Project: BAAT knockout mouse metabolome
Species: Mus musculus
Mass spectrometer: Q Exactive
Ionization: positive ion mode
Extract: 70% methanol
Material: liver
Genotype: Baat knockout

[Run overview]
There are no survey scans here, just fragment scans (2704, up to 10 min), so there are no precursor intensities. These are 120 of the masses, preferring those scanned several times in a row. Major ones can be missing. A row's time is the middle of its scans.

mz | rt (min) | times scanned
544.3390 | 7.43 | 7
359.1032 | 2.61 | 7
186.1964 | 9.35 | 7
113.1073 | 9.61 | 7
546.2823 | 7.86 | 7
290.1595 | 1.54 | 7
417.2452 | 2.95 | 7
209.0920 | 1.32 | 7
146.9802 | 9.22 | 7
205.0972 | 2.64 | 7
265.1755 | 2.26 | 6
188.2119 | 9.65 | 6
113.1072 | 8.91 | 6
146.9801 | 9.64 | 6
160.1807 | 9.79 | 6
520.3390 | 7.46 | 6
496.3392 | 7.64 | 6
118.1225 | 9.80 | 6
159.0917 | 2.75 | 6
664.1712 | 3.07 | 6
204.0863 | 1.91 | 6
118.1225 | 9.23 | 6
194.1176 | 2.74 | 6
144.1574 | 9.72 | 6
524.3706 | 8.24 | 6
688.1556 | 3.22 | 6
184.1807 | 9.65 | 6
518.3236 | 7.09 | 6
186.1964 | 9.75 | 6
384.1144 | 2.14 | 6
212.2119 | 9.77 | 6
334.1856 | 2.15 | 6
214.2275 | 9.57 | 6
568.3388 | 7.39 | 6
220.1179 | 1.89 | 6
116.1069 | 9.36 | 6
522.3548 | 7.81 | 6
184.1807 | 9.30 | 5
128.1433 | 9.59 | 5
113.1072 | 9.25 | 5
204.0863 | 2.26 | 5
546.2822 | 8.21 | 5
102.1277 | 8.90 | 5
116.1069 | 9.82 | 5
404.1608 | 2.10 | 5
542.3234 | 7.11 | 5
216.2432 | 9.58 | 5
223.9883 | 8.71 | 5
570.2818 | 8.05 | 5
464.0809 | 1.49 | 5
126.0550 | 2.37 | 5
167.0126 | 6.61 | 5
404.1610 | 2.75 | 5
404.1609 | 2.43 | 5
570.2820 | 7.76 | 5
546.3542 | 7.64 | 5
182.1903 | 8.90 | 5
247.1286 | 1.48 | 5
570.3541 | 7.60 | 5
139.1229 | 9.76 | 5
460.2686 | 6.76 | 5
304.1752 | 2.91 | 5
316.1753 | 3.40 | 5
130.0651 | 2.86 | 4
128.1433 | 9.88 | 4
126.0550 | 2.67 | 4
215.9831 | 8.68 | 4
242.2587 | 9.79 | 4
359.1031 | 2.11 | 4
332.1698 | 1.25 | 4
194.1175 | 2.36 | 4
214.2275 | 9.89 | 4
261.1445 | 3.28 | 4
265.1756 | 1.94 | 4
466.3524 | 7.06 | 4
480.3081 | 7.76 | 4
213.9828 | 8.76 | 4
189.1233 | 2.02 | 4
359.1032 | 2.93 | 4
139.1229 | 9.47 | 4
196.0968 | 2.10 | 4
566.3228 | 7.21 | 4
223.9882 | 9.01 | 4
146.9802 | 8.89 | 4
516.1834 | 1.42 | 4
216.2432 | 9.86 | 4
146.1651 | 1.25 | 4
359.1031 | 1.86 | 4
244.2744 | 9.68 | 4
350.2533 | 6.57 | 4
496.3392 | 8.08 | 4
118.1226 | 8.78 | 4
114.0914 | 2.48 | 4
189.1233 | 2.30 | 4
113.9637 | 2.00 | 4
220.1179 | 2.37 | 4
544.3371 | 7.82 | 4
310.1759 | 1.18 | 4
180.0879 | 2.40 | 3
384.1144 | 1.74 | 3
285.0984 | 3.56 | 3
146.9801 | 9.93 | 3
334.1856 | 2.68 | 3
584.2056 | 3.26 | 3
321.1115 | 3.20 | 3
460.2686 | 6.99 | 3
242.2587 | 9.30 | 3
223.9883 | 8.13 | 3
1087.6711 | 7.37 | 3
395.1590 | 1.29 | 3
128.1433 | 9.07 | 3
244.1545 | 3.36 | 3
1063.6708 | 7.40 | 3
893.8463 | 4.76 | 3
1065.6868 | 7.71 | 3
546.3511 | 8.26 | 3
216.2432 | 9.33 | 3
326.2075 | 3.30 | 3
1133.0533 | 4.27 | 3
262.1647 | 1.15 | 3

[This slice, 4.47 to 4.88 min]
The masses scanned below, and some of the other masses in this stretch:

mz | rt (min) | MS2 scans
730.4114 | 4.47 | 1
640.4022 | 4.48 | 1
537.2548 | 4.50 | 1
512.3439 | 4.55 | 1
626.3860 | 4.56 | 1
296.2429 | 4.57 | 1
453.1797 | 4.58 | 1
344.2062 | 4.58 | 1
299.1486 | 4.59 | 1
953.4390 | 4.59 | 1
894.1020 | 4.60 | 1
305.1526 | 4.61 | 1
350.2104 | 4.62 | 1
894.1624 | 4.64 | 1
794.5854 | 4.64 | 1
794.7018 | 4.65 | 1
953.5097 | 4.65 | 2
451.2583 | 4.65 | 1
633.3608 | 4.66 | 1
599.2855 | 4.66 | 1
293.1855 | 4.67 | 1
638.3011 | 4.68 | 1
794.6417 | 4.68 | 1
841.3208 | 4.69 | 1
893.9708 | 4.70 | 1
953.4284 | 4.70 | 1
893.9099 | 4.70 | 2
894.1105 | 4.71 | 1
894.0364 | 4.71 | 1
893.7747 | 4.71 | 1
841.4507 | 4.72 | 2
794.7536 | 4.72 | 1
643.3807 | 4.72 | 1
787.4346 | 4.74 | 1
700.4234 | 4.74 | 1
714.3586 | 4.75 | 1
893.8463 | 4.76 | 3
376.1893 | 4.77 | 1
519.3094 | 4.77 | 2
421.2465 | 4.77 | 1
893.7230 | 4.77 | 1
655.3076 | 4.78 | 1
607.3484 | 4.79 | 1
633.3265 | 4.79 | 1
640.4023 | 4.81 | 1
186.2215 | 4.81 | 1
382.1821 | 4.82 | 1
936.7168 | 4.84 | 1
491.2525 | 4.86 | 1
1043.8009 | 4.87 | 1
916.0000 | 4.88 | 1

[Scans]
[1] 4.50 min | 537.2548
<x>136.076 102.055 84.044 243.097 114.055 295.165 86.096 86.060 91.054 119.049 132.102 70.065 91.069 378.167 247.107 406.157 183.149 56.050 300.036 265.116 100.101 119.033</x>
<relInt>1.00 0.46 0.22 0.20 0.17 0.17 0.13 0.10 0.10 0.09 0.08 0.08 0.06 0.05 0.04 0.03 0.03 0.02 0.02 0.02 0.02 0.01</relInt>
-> Likely formula C25H36N4O9 ([M+H]+, ion C25H37N4O9+). (p = 1.00). Class: Polypeptides.
Assigned peaks: 378.167 = C18H24N3O6+; 295.165 = C15H23N2O4+; 247.107 = C13H15N2O3+; 243.097 = C10H15N2O5+; 136.076 = C8H10NO+; 132.102 = C6H14NO2+; 119.049 = C8H7O+; 114.055 = C5H8NO2+; 102.055 = C4H8NO2+; 91.054 = C7H7+; 86.096 = C5H12N+; 86.060 = C4H8NO+; 84.044 = C4H6NO+; 70.065 = C4H8N+

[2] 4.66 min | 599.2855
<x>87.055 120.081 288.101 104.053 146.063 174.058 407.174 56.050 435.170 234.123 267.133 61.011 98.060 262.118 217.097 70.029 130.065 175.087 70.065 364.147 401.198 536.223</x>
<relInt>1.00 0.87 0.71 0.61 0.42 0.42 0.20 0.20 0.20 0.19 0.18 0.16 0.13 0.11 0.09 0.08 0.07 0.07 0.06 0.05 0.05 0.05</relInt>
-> Likely formula C26H39N5O8S ([M+NH4]+, ion C26H43N6O8S+). (p = 0.94).
Assigned peaks: 435.170 = C20H27N4O5S+; 364.147 = C12H22N5O8+; 262.118 = C13H16N3O3+; 234.123 = C12H16N3O2+; 217.097 = C12H13N2O2+; 175.087 = C10H11N2O+; 174.058 = C7H12NO2S+; 146.063 = C6H12NOS+; 130.065 = C9H8N+; 120.081 = C8H10N+; 104.053 = C4H10NS+; 98.060 = C5H8NO+; 87.055 = C3H7N2O+; 70.065 = C4H8N+; 70.029 = C3H4NO+; 61.011 = C2H5S+; 56.050 = C3H6N+

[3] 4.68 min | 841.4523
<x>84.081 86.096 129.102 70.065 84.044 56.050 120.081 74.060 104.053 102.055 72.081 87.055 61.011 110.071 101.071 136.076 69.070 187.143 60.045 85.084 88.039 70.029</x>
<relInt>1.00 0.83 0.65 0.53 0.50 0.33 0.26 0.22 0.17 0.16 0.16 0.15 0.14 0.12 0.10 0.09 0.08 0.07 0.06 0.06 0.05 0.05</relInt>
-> Low-mass fragments fit 136.076 C8H10NO+, 129.102 C6H13N2O+, 120.081 C8H10N+, 110.071 C5H8N3+, 102.055 C4H8NO2+, 101.071 C4H9N2O+, 88.039 C3H6NO2+, 87.055 C3H7N2O+, 86.096 C5H12N+, 84.081 C5H10N+, 84.044 C4H6NO+, 74.060 C3H8NO+, 72.081 C4H10N+, 70.065 C4H8N+, 70.029 C3H4NO+, 69.070 C5H9+, 60.045 C2H6NO+, 56.050 C3H6N+.

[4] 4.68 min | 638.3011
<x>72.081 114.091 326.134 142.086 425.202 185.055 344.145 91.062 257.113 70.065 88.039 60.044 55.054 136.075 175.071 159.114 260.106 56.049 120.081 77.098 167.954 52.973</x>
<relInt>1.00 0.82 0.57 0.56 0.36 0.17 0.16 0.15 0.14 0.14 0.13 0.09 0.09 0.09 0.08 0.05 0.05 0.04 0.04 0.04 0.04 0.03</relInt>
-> Likely formula C29H43N5O11 ([M+H]+, ion C29H44N5O11+). (p = 0.95). Class: Carboxylic acids and derivatives.
Assigned peaks: 326.134 = C14H20N3O6+; 260.106 = C18H14NO+; 257.113 = C11H17N2O5+; 185.055 = C7H9N2O4+; 175.071 = C6H11N2O4+; 142.086 = C7H12NO2+; 136.075 = C8H10NO+; 120.081 = C8H10N+; 114.091 = C6H12NO+; 88.039 = C3H6NO2+; 72.081 = C4H10N+; 70.065 = C4H8N+; 60.044 = C2H6NO+; 56.049 = C3H6N+; 55.054 = C4H7+
Structure candidates for C29H43N5O11 [M+H]+, most likely first: COC(=O)C(Cc1ccc(O)cc1)NC(=O)C(NC(=O)C(CO)NC(=O)C(CC(=O)O)NC(=O)C(NC(C)=O)C(C)C)C(C)C (in silico) (0.22); none of these (0.78)

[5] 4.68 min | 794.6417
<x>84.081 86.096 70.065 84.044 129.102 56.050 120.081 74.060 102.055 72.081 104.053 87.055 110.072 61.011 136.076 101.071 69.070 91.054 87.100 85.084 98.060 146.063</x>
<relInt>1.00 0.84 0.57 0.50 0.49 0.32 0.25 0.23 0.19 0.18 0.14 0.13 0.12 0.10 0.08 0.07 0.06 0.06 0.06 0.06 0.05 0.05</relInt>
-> Low-mass fragments fit 136.076 C8H10NO+, 129.102 C6H13N2O+, 120.081 C8H10N+, 102.055 C4H8NO2+, 101.071 C4H9N2O+, 98.060 C5H8NO+, 91.054 C7H7+, 87.055 C3H7N2O+, 86.096 C5H12N+, 84.081 C5H10N+, 84.044 C4H6NO+, 74.060 C3H8NO+, 72.081 C4H10N+, 70.065 C4H8N+, 69.070 C5H9+, 56.050 C3H6N+.

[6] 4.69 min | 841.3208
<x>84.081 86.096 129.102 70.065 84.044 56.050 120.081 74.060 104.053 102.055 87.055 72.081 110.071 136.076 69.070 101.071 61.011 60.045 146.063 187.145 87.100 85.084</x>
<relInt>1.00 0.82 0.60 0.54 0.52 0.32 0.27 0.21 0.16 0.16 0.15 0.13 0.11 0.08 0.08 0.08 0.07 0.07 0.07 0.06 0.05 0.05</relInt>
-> Low-mass fragments fit 136.076 C8H10NO+, 129.102 C6H13N2O+, 120.081 C8H10N+, 102.055 C4H8NO2+, 101.071 C4H9N2O+, 87.055 C3H7N2O+, 86.096 C5H12N+, 84.081 C5H10N+, 84.044 C4H6NO+, 74.060 C3H8NO+, 72.081 C4H10N+, 70.065 C4H8N+, 69.070 C5H9+, 60.045 C2H6NO+, 56.050 C3H6N+.

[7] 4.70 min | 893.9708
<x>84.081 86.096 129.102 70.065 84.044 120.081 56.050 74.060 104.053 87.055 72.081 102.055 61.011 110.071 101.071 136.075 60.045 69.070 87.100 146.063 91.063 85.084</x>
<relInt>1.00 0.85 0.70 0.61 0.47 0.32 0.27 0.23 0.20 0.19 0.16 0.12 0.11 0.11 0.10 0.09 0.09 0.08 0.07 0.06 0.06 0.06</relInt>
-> Low-mass fragments fit 129.102 C6H13N2O+, 120.081 C8H10N+, 102.055 C4H8NO2+, 101.071 C4H9N2O+, 87.055 C3H7N2O+, 86.096 C5H12N+, 84.081 C5H10N+, 84.044 C4H6NO+, 74.060 C3H8NO+, 72.081 C4H10N+, 70.065 C4H8N+, 69.070 C5H9+, 60.045 C2H6NO+, 56.050 C3H6N+.

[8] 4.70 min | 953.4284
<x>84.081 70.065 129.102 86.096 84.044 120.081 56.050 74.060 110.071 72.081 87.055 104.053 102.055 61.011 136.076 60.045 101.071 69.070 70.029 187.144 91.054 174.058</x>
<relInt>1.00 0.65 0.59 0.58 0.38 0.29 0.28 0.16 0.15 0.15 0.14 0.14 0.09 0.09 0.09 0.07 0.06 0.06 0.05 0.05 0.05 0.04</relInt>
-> Low-mass fragments fit 136.076 C8H10NO+, 129.102 C6H13N2O+, 120.081 C8H10N+, 110.071 C5H8N3+, 102.055 C4H8NO2+, 101.071 C4H9N2O+, 87.055 C3H7N2O+, 86.096 C5H12N+, 84.081 C5H10N+, 84.044 C4H6NO+, 74.060 C3H8NO+, 72.081 C4H10N+, 70.065 C4H8N+, 70.029 C3H4NO+, 69.070 C5H9+, 60.045 C2H6NO+, 56.050 C3H6N+.

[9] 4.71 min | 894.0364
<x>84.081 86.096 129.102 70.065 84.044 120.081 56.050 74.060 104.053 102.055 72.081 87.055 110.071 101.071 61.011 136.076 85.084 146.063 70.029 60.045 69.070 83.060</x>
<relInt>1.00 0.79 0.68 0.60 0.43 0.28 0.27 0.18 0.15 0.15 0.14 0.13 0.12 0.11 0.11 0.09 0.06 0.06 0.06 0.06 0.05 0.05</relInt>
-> Low-mass fragments fit 136.076 C8H10NO+, 129.102 C6H13N2O+, 120.081 C8H10N+, 102.055 C4H8NO2+, 101.071 C4H9N2O+, 87.055 C3H7N2O+, 86.096 C5H12N+, 84.081 C5H10N+, 84.044 C4H6NO+, 74.060 C3H8NO+, 72.081 C4H10N+, 70.065 C4H8N+, 70.029 C3H4NO+, 69.070 C5H9+, 60.045 C2H6NO+, 56.050 C3H6N+.

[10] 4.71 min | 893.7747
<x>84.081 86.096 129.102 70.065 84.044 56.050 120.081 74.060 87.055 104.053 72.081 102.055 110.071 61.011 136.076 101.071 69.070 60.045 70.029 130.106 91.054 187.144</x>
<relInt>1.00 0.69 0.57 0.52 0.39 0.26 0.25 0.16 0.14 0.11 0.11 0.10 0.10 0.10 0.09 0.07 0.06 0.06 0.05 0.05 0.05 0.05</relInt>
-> Low-mass fragments fit 136.076 C8H10NO+, 129.102 C6H13N2O+, 120.081 C8H10N+, 110.071 C5H8N3+, 102.055 C4H8NO2+, 101.071 C4H9N2O+, 91.054 C7H7+, 87.055 C3H7N2O+, 86.096 C5H12N+, 84.081 C5H10N+, 84.044 C4H6NO+, 74.060 C3H8NO+, 72.081 C4H10N+, 70.065 C4H8N+, 70.029 C3H4NO+, 69.070 C5H9+, 60.045 C2H6NO+, 56.050 C3H6N+.

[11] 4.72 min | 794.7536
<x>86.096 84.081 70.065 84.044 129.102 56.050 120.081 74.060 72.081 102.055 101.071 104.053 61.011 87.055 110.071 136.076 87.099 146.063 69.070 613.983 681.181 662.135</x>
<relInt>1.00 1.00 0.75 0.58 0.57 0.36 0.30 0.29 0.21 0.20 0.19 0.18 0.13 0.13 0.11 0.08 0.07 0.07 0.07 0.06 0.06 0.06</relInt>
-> Low-mass fragments fit 136.076 C8H10NO+, 129.102 C6H13N2O+, 120.081 C8H10N+, 102.055 C4H8NO2+, 101.071 C4H9N2O+, 87.055 C3H7N2O+, 86.096 C5H12N+, 84.081 C5H10N+, 84.044 C4H6NO+, 74.060 C3H8NO+, 72.081 C4H10N+, 70.065 C4H8N+, 69.070 C5H9+, 56.050 C3H6N+.

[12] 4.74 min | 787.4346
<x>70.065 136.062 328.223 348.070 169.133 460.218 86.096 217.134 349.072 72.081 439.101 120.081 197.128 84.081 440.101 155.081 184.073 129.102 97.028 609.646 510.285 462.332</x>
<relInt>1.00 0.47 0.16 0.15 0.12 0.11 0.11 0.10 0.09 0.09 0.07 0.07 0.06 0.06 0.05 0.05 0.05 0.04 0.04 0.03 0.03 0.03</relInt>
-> Likely formula C38H58N8O10 ([M+H]+, ion C38H59N8O10+). (p = 0.89). Class: Polypeptides.
Assigned peaks: 439.101 = C23H19O9+; 348.070 = C16H14NO8+; 217.134 = C13H17N2O+; 197.128 = C10H17N2O2+; 169.133 = C9H17N2O+; 155.081 = C7H11N2O2+; 136.062 = C5H6N5+; 129.102 = C6H13N2O+; 120.081 = C8H10N+; 86.096 = C5H12N+; 84.081 = C5H10N+; 72.081 = C4H10N+; 70.065 = C4H8N+

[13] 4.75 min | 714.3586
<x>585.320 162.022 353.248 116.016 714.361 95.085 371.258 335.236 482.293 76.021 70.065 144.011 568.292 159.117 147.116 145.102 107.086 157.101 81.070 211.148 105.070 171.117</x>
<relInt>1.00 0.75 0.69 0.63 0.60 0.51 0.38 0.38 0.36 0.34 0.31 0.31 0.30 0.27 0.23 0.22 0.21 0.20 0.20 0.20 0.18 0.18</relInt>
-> Likely formula C34H55N3O11S ([M+H]+, ion C34H56N3O11S+). (p = 0.78).
Assigned peaks: 714.361 = C34H56N3O11S+ precursor; 585.320 = C29H49N2O8S+; 371.258 = C24H35O3+; 211.148 = C16H19+; 171.117 = C13H15+; 162.022 = C5H8NO3S+; 159.117 = C12H15+; 157.101 = C12H13+; 147.116 = C11H15+; 145.102 = C11H13+; 144.011 = C5H6NO2S+; 116.016 = C4H6NOS+; 107.086 = C8H11+; 105.070 = C8H9+; 95.085 = C7H11+; 81.070 = C6H9+; 76.021 = C2H6NS+; 70.065 = C4H8N+
Structure candidates for C34H55N3O11S [M+H]+, most likely first: CC(C(CC(=O)O)SCC(NC(=O)CCC(N)C(=O)O)C(=O)NCC(=O)O)C1CCC2C3C(O)C(O)C4CC(O)CCC4(C)C3CCC12C (in silico) (0.15); none of these (0.85)

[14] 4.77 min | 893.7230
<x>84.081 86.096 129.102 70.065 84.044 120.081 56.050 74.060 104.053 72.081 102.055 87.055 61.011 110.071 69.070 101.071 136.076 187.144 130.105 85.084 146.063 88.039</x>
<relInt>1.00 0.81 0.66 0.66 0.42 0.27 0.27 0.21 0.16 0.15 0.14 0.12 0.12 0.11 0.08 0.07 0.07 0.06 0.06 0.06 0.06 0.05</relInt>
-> Low-mass fragments fit 136.076 C8H10NO+, 129.102 C6H13N2O+, 120.081 C8H10N+, 110.071 C5H8N3+, 102.055 C4H8NO2+, 101.071 C4H9N2O+, 88.039 C3H6NO2+, 87.055 C3H7N2O+, 86.096 C5H12N+, 84.081 C5H10N+, 84.044 C4H6NO+, 74.060 C3H8NO+, 72.081 C4H10N+, 70.065 C4H8N+, 69.070 C5H9+, 56.050 C3H6N+.

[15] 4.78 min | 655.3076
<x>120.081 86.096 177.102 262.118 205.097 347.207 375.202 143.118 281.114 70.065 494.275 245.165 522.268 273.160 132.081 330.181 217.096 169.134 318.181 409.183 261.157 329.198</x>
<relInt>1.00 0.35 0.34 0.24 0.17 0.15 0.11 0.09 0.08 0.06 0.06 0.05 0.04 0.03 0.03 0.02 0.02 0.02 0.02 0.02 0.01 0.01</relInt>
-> [M+H]+ of C32H42N6O9; a weak lead is CC(C)CC(NC(=O)CNC(=O)C(Cc1ccccc1)NC(=O)CN)C(=O)NC(Cc1ccccc1)C(=O)NC(CC(=O)O)C(=O)O or something close to it. (p = 0.52).
Assigned peaks: 262.118 = C13H16N3O3+; 245.165 = C15H21N2O+; 205.097 = C11H13N2O2+; 177.102 = C10H13N2O+; 143.118 = C7H15N2O+; 120.081 = C8H10N+; 86.096 = C5H12N+; 70.065 = C4H8N+
Structure candidates for C32H42N6O9 [M+H]+, most likely first: CC(C)CC(NC(=O)CNC(=O)C(Cc1ccccc1)NC(=O)CN)C(=O)NC(Cc1ccccc1)C(=O)NC(CC(=O)O)C(=O)O (0.35); CCC(C)C(NC(=O)CNC(=O)C(Cc1ccccc1)NC(=O)CN)C(=O)NC(Cc1ccccc1)C(=O)NC(CC(=O)O)C(=O)O (in silico) (0.03); none of these (0.62)

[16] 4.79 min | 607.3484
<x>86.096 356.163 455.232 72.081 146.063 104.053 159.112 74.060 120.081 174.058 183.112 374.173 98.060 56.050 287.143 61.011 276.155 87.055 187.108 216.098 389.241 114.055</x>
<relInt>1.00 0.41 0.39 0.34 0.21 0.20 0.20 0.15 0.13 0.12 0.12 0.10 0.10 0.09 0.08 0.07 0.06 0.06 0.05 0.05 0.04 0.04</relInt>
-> Likely formula C26H47N5O8S ([M+NH4]+, ion C26H51N6O8S+). (p = 0.81).
Assigned peaks: 455.232 = C23H37NO6S+•; 374.173 = C16H28N3O5S+; 356.163 = C16H26N3O4S+; 276.155 = C11H22N3O5+; 216.098 = C8H14N3O4+; 187.108 = C8H15N2O3+; 183.112 = C9H15N2O2+; 174.058 = C7H12NO2S+; 159.112 = C7H15N2O2+; 146.063 = C6H12NOS+; 120.081 = C8H10N+; 114.055 = C5H8NO2+; 104.053 = C4H10NS+; 98.060 = C5H8NO+; 87.055 = C3H7N2O+; 86.096 = C5H12N+; 74.060 = C3H8NO+; 72.081 = C4H10N+; 61.011 = C2H5S+; 56.050 = C3H6N+
Structure candidates for C26H47N5O8S [M+NH4]+, most likely first: CSCCC(NC(C)=O)C(=O)NC(CC(C)C)C(=O)NC(CO)C(=O)NC(C(=O)NC(C(=O)O)C(C)C)C(C)C (in silico) (0.11); none of these (0.89)

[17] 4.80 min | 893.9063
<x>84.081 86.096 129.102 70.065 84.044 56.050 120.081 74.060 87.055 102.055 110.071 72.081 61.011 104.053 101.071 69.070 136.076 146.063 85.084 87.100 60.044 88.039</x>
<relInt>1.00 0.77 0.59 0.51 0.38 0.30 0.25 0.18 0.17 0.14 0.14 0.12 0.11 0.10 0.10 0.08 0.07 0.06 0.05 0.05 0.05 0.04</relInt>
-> Low-mass fragments fit 136.076 C8H10NO+, 129.102 C6H13N2O+, 120.081 C8H10N+, 102.055 C4H8NO2+, 101.071 C4H9N2O+, 87.055 C3H7N2O+, 86.096 C5H12N+, 84.081 C5H10N+, 84.044 C4H6NO+, 74.060 C3H8NO+, 72.081 C4H10N+, 70.065 C4H8N+, 69.070 C5H9+, 56.050 C3H6N+.

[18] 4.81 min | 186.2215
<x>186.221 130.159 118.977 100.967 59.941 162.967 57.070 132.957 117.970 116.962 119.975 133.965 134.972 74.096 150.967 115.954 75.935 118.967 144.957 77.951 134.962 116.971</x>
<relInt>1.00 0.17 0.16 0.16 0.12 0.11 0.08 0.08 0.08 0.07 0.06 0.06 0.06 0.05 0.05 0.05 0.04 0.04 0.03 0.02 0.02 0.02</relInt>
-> Composition C12H28N+; not identified further.

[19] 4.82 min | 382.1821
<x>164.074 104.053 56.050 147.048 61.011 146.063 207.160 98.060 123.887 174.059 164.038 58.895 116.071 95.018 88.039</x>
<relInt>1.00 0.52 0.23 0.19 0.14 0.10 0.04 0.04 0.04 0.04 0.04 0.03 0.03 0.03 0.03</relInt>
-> Low-mass fragments fit 56.050 C3H6N+. Tentative formulas, best first: C23H28NO2S+, score 0.10.

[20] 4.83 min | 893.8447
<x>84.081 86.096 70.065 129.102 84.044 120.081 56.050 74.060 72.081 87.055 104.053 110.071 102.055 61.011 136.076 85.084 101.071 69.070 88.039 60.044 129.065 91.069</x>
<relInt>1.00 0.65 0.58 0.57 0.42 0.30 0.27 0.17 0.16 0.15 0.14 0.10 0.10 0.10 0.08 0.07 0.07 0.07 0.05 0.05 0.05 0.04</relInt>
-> Low-mass fragments fit 136.076 C8H10NO+, 129.102 C6H13N2O+, 120.081 C8H10N+, 102.055 C4H8NO2+, 101.071 C4H9N2O+, 87.055 C3H7N2O+, 86.096 C5H12N+, 84.081 C5H10N+, 84.044 C4H6NO+, 74.060 C3H8NO+, 72.081 C4H10N+, 70.065 C4H8N+, 69.070 C5H9+, 56.050 C3H6N+.

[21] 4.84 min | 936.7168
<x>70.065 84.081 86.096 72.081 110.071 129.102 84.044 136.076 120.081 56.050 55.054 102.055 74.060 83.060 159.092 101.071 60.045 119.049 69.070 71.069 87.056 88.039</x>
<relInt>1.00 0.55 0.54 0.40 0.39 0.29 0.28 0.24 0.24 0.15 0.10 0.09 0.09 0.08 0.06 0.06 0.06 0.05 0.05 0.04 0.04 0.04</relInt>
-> Low-mass fragments fit 159.092 C10H11N2+, 136.076 C8H10NO+, 129.102 C6H13N2O+, 120.081 C8H10N+, 110.071 C5H8N3+, 102.055 C4H8NO2+, 101.071 C4H9N2O+, 86.096 C5H12N+, 84.081 C5H10N+, 84.044 C4H6NO+, 83.060 C4H7N2+, 74.060 C3H8NO+, 72.081 C4H10N+, 70.065 C4H8N+, 60.045 C2H6NO+, 56.050 C3H6N+, 55.054 C4H7+.

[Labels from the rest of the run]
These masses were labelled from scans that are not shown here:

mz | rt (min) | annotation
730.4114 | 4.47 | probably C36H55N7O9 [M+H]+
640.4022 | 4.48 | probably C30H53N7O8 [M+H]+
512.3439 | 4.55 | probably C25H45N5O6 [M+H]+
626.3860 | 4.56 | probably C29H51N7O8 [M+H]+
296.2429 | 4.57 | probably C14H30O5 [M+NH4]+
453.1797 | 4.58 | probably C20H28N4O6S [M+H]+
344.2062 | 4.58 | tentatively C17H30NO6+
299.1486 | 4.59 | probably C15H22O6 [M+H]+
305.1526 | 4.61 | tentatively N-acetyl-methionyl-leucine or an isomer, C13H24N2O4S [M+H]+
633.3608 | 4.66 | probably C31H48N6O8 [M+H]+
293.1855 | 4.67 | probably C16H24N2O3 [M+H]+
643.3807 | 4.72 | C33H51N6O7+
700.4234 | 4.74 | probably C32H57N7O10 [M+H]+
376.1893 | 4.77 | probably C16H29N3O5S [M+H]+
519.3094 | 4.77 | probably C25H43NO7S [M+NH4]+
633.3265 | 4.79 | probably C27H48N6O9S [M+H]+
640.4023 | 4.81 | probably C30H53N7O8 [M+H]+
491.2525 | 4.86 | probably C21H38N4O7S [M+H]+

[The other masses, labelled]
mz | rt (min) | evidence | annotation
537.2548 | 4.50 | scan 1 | probably C25H36N4O9 [M+H]+
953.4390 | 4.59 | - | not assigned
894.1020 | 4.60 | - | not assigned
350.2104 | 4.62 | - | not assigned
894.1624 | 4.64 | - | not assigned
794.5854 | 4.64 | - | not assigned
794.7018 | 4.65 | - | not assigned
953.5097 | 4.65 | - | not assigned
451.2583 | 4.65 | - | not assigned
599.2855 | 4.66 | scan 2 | probably C26H39N5O8S [M+NH4]+
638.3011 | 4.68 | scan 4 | probably C29H43N5O11 [M+H]+
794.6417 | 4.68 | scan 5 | not assigned
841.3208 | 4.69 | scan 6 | not assigned
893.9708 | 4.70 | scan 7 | not assigned
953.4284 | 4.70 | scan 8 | not assigned
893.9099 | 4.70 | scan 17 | not assigned
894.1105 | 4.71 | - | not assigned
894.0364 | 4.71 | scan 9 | not assigned
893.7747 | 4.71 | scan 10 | not assigned
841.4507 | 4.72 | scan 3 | not assigned
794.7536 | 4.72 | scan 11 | not assigned
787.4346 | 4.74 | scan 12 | probably C38H58N8O10 [M+H]+
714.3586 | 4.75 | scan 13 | probably C34H55N3O11S [M+H]+
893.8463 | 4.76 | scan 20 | not assigned
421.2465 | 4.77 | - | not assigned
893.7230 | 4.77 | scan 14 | not assigned
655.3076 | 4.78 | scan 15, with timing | tentatively CC(C)CC(NC(=O)CNC(=O)C(Cc1ccccc1)NC(=O)CN)C(=O)NC(Cc1ccccc1)C(=O)NC(CC(=O)O)C(=O)O or an isomer, C32H42N6O9 [M+H]+, though it may just be [M+Na]+ of the molecule that gives 633.3265 (C27H48N6O9S)
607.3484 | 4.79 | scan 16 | probably C26H47N5O8S [M+NH4]+
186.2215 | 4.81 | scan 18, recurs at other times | probably C12H28N+ (perhaps background, or a peak's tail)
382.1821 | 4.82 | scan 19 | not assigned
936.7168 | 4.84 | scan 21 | not assigned
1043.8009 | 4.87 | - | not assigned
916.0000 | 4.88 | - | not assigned